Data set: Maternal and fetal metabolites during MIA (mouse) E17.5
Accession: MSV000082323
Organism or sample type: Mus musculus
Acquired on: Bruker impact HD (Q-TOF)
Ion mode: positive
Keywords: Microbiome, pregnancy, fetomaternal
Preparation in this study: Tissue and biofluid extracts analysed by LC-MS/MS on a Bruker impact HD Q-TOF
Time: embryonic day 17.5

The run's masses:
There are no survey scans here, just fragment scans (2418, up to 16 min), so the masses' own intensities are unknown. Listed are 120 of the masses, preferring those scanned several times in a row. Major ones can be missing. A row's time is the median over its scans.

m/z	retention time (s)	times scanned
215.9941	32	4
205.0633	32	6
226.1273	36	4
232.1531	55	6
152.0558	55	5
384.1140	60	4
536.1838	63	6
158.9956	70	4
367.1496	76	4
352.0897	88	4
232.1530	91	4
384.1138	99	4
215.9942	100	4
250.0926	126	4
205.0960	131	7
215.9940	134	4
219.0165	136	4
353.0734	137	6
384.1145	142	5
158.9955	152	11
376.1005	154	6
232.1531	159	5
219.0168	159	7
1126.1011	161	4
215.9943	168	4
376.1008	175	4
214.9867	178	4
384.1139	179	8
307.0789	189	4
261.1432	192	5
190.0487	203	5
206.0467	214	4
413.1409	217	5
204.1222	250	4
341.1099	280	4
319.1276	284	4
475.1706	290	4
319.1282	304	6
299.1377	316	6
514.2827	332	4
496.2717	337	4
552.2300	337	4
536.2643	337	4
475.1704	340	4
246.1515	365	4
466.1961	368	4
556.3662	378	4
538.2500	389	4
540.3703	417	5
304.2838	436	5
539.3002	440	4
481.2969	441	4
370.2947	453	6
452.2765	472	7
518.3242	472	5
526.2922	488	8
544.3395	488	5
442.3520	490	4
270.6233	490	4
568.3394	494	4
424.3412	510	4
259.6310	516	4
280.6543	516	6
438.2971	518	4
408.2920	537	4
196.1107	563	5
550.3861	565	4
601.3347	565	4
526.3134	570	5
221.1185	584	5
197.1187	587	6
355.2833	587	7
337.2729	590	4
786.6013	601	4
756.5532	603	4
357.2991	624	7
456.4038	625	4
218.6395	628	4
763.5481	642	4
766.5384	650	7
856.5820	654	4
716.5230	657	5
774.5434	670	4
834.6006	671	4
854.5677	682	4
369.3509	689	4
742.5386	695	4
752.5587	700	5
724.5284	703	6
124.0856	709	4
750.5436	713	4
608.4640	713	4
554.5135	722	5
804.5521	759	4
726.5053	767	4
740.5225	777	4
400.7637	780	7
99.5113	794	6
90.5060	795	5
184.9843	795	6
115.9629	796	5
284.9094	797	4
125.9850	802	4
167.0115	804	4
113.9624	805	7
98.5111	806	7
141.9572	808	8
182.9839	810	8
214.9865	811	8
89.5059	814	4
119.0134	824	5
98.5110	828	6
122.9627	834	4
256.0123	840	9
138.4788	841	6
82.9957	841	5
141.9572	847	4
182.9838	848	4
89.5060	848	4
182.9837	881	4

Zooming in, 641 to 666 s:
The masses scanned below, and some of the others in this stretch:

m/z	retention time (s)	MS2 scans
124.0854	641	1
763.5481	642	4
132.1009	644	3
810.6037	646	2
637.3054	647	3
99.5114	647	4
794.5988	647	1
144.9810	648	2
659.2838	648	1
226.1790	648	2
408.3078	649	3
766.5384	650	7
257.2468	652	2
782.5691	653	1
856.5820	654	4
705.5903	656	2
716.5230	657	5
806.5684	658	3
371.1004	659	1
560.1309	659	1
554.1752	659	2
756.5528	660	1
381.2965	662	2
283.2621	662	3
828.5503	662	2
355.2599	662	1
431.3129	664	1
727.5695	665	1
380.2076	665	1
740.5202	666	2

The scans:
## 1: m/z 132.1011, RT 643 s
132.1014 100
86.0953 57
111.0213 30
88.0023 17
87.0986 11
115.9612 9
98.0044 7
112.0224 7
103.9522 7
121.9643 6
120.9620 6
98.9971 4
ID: C6H14NO2+; most likely C6H13NO2 as [M+H]+. No structure assigned.

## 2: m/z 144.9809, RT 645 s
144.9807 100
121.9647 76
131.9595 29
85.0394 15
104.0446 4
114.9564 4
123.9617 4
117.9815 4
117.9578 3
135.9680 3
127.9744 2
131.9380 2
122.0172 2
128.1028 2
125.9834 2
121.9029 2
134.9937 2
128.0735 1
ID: Reads as inorganic or metal-containing ion. Confidence 0.80.

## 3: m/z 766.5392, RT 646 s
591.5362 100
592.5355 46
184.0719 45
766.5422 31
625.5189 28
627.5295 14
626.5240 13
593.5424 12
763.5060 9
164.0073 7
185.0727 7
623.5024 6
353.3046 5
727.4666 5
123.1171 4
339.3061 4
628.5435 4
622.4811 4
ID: The ion is C43H77NO8P+. Confidence 0.98. Likely class: Glycerophospholipids.
Peak assignments: 184.0719 C5H15NO4P+; 353.3046 C22H41O3+; 591.5362 C41H69NO+•; 623.5024 C41H67O4+; 625.5189 C41H69O4+; 627.5295 C41H71O4+; 766.5422 C43H77NO8P+ precursor

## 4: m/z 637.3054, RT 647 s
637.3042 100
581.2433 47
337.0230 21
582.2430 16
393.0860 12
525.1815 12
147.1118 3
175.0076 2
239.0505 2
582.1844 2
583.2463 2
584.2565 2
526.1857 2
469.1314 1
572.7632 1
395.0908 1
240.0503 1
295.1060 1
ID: Precursor loses C4H8 to 581.2433. Small ions: 147.1118 C6H15N2O2+.

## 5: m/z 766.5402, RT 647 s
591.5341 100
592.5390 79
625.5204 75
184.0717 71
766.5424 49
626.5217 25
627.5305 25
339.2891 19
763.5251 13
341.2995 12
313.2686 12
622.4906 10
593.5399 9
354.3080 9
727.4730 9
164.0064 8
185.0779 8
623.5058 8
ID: The ion is C43H77NO8P+. Confidence 0.98. Likely class: Glycerophospholipids.
Peak assignments: 184.0717 C5H15NO4P+; 339.2891 C21H39O3+; 622.4906 C37H69NO4P+; 627.5305 C41H71O4+; 766.5424 C43H77NO8P+ precursor

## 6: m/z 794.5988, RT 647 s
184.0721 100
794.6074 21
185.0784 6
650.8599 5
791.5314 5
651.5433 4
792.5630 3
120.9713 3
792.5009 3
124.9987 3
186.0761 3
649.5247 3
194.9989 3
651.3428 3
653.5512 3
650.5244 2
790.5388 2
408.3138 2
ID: Probably PC O-38:5, C46H84NO7P, as [M+H]+. Confidence 0.80.
Peak assignments: 184.0721 C5H15NO4P+; 794.6074 C46H85NO7P+ precursor

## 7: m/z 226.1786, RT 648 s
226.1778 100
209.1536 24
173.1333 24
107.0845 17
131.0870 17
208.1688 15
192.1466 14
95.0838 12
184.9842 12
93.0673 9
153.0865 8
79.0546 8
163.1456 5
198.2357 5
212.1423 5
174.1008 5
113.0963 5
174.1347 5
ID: The ion is C13H24NO2+. A better scan would help confirm this.

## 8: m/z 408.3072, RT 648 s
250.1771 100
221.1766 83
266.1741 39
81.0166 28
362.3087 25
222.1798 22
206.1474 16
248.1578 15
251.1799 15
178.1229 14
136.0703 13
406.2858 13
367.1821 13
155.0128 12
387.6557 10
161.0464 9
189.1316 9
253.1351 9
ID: No confident match or formula.

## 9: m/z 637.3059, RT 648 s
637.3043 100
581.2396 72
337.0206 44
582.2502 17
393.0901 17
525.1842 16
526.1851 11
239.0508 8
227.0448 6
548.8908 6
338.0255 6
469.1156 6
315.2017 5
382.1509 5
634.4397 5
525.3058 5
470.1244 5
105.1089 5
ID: Ion formula probably C33H51O8P2+. Confidence 0.58.
Peak assignments: 227.0448 C10H12O4P+; 337.0206 C11H15O8P2+; 469.1156 C21H27O8P2+; 526.1851 C25H36O8P2+•; 581.2396 C29H43O8P2+ (C4H8 lost); 582.2502 C29H44O8P2+•; 637.3043 C33H51O8P2+ precursor
Candidates for C33H50O8P2 [M+H]+, with the chance of each: 27% CC(C)(C)c1ccc(OP2(=O)OCC3(CO2)COP(=O)(Oc2ccc(C(C)(C)C)cc2C(C)(C)C)OC3)c(C(C)(C)C)c1; 73% other

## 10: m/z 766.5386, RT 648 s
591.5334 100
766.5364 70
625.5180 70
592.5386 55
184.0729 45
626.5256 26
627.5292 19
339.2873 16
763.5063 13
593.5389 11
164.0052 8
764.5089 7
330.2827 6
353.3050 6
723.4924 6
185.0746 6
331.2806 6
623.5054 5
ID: The ion is C43H77NO8P+. Confidence 0.98. Likely class: Glycerophospholipids.
Peak assignments: 184.0729 C5H15NO4P+; 331.2806 C19H39O4+; 339.2873 C21H39O3+; 625.5180 C41H69O4+; 626.5256 C37H73NO4P+; 627.5292 C41H71O4+; 723.4924 C41H72O8P+ (C2H5N lost); 766.5364 C43H77NO8P+ precursor

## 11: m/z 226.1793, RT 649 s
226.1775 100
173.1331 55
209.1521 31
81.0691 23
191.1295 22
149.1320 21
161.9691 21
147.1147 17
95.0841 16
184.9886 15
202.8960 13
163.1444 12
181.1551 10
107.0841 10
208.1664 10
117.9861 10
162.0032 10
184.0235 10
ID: The ion is C13H24NO2+.

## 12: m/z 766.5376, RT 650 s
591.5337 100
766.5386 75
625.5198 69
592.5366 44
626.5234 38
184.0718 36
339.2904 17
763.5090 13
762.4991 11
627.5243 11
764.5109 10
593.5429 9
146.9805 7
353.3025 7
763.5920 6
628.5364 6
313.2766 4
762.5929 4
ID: The ion is C43H77NO8P+. Confidence 0.98. Likely class: Glycerophospholipids.
Peak assignments: 184.0718 C5H15NO4P+; 339.2904 C24H37N+•; 353.3025 C22H41O3+; 626.5234 C37H73NO4P+; 766.5386 C43H77NO8P+ precursor

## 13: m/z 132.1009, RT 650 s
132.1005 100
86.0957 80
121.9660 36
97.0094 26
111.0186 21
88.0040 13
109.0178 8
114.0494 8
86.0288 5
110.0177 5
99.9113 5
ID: The ion is C6H14NO2+. A better scan would help confirm this.

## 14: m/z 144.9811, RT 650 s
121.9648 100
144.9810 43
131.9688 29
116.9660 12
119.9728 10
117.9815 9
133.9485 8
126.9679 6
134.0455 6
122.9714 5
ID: Reads as inorganic or metal-containing ion. A better scan would help confirm this. Confidence 0.62.

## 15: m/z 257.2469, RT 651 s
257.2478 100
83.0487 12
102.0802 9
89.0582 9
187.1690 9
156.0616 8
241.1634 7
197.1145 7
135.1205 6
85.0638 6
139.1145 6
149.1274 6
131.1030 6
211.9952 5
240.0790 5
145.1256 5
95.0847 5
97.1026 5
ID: C16H33O2+; most likely C16H32O2 as [M+H]+. No structure assigned.

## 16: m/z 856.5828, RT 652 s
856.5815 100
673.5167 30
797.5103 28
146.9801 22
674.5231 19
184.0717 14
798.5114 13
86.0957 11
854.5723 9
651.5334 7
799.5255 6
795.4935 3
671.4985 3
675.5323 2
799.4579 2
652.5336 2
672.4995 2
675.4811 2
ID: Tentatively the lipid PC 40:6 (C48H84NO8P, [M+Na]+). Confidence 0.53.
Peak assignments: 86.0957 C5H12N+; 146.9801 C2H5NaO4P+; 652.5336 C37H76NNaO4P+; 856.5815 C48H84NNaO8P+ precursor

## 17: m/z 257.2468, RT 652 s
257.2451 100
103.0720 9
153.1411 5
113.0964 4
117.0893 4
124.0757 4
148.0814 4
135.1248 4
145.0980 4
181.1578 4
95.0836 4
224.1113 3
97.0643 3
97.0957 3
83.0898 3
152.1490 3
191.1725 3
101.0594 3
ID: C16H33O2+; most likely C16H32O2 as [M+H]+. No structure assigned.

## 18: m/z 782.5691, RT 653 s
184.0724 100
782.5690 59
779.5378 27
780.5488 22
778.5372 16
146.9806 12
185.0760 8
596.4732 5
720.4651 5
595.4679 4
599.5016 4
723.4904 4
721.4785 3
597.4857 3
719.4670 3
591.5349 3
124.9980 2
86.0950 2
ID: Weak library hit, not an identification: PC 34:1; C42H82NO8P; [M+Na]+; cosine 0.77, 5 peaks.

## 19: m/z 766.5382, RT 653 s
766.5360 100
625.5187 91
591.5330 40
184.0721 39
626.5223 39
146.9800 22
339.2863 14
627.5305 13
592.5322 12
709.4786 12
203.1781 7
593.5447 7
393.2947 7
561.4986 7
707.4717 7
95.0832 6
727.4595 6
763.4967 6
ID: The ion is C43H77NO8P+. Confidence 0.98. Likely class: Glycerophospholipids.
Peak assignments: 184.0721 C5H15NO4P+; 203.1781 C15H23+; 339.2863 C21H39O3+; 591.5330 C38H71O4+; 593.5447 C38H73O4+; 625.5187 C41H69O4+; 627.5305 C41H71O4+; 766.5360 C43H77NO8P+ precursor

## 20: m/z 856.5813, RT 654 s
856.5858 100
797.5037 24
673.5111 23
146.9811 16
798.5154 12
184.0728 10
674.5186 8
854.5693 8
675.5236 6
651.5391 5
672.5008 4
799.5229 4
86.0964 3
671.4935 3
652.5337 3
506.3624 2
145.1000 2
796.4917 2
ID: Precursor loses C3H9N to 797.5037. Small ions: 145.1000 C11H13+, 86.0964 C5H12N+.

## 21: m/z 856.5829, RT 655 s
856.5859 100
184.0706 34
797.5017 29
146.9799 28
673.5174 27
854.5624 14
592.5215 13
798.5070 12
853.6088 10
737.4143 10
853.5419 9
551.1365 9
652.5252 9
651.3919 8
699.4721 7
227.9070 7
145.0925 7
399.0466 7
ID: Ion formula probably C50H83NO8P+.

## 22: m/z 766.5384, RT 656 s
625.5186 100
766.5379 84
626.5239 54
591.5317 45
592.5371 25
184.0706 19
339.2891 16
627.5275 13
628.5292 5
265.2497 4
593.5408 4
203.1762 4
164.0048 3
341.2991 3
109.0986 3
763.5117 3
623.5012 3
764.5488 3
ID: The ion is C43H77NO8P+. Confidence 0.98. Likely class: Glycerophospholipids.
Peak assignments: 265.2497 C18H33O+; 339.2891 C21H39O3+; 591.5317 C38H71O4+; 625.5186 C41H69O4+; 626.5239 C37H73NO4P+; 766.5379 C43H77NO8P+ precursor

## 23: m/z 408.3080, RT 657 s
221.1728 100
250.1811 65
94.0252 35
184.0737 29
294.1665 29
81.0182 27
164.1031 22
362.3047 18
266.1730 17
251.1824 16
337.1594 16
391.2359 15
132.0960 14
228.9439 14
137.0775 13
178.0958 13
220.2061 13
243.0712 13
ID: Ion formula probably C22H43NNaO4+. This ion alone may not settle the call.

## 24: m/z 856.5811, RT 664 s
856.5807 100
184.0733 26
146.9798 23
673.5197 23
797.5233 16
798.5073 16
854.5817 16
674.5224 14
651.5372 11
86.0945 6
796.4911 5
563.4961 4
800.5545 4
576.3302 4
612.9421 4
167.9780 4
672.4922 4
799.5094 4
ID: Ion formula probably C48H84NNaO8P+.

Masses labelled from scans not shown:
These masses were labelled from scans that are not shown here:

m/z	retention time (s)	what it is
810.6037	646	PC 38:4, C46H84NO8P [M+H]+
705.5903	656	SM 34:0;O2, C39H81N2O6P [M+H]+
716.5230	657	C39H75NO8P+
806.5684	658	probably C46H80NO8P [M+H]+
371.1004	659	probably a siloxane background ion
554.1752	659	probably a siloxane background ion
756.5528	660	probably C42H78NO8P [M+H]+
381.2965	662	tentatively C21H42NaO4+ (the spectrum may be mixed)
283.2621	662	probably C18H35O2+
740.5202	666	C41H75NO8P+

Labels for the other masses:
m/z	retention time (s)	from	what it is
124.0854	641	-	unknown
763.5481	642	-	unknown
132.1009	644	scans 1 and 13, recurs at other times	probably C6H13NO2 [M+H]+ (perhaps background, or a peak's tail)
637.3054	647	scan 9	tentatively C33H51O8P2+
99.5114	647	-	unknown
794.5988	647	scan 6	likely PC O-38:5, C46H84NO7P [M+H]+
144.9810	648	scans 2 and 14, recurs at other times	probably an inorganic or metal-containing ion (perhaps background, or a peak's tail)
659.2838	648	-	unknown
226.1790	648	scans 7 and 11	probably C13H24NO2+
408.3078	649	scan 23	tentatively C22H43NNaO4+
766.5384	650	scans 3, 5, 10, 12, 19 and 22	C43H77NO8P+
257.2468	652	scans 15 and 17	probably C16H32O2 [M+H]+
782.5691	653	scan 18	unknown
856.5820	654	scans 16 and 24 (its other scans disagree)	tentatively PC 40:6, C48H84NO8P [M+Na]+
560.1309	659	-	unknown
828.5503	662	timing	probably [M+Na]+ of the molecule that gives 806.5684 (C46H80NO8P)
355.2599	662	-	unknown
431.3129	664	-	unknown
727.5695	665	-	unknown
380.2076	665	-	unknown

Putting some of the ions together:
- At 658 s, 2 masses probably come from one molecule, C46H80NO8P: 806.5684 [M+H]+ and 828.5503 [M+Na]+.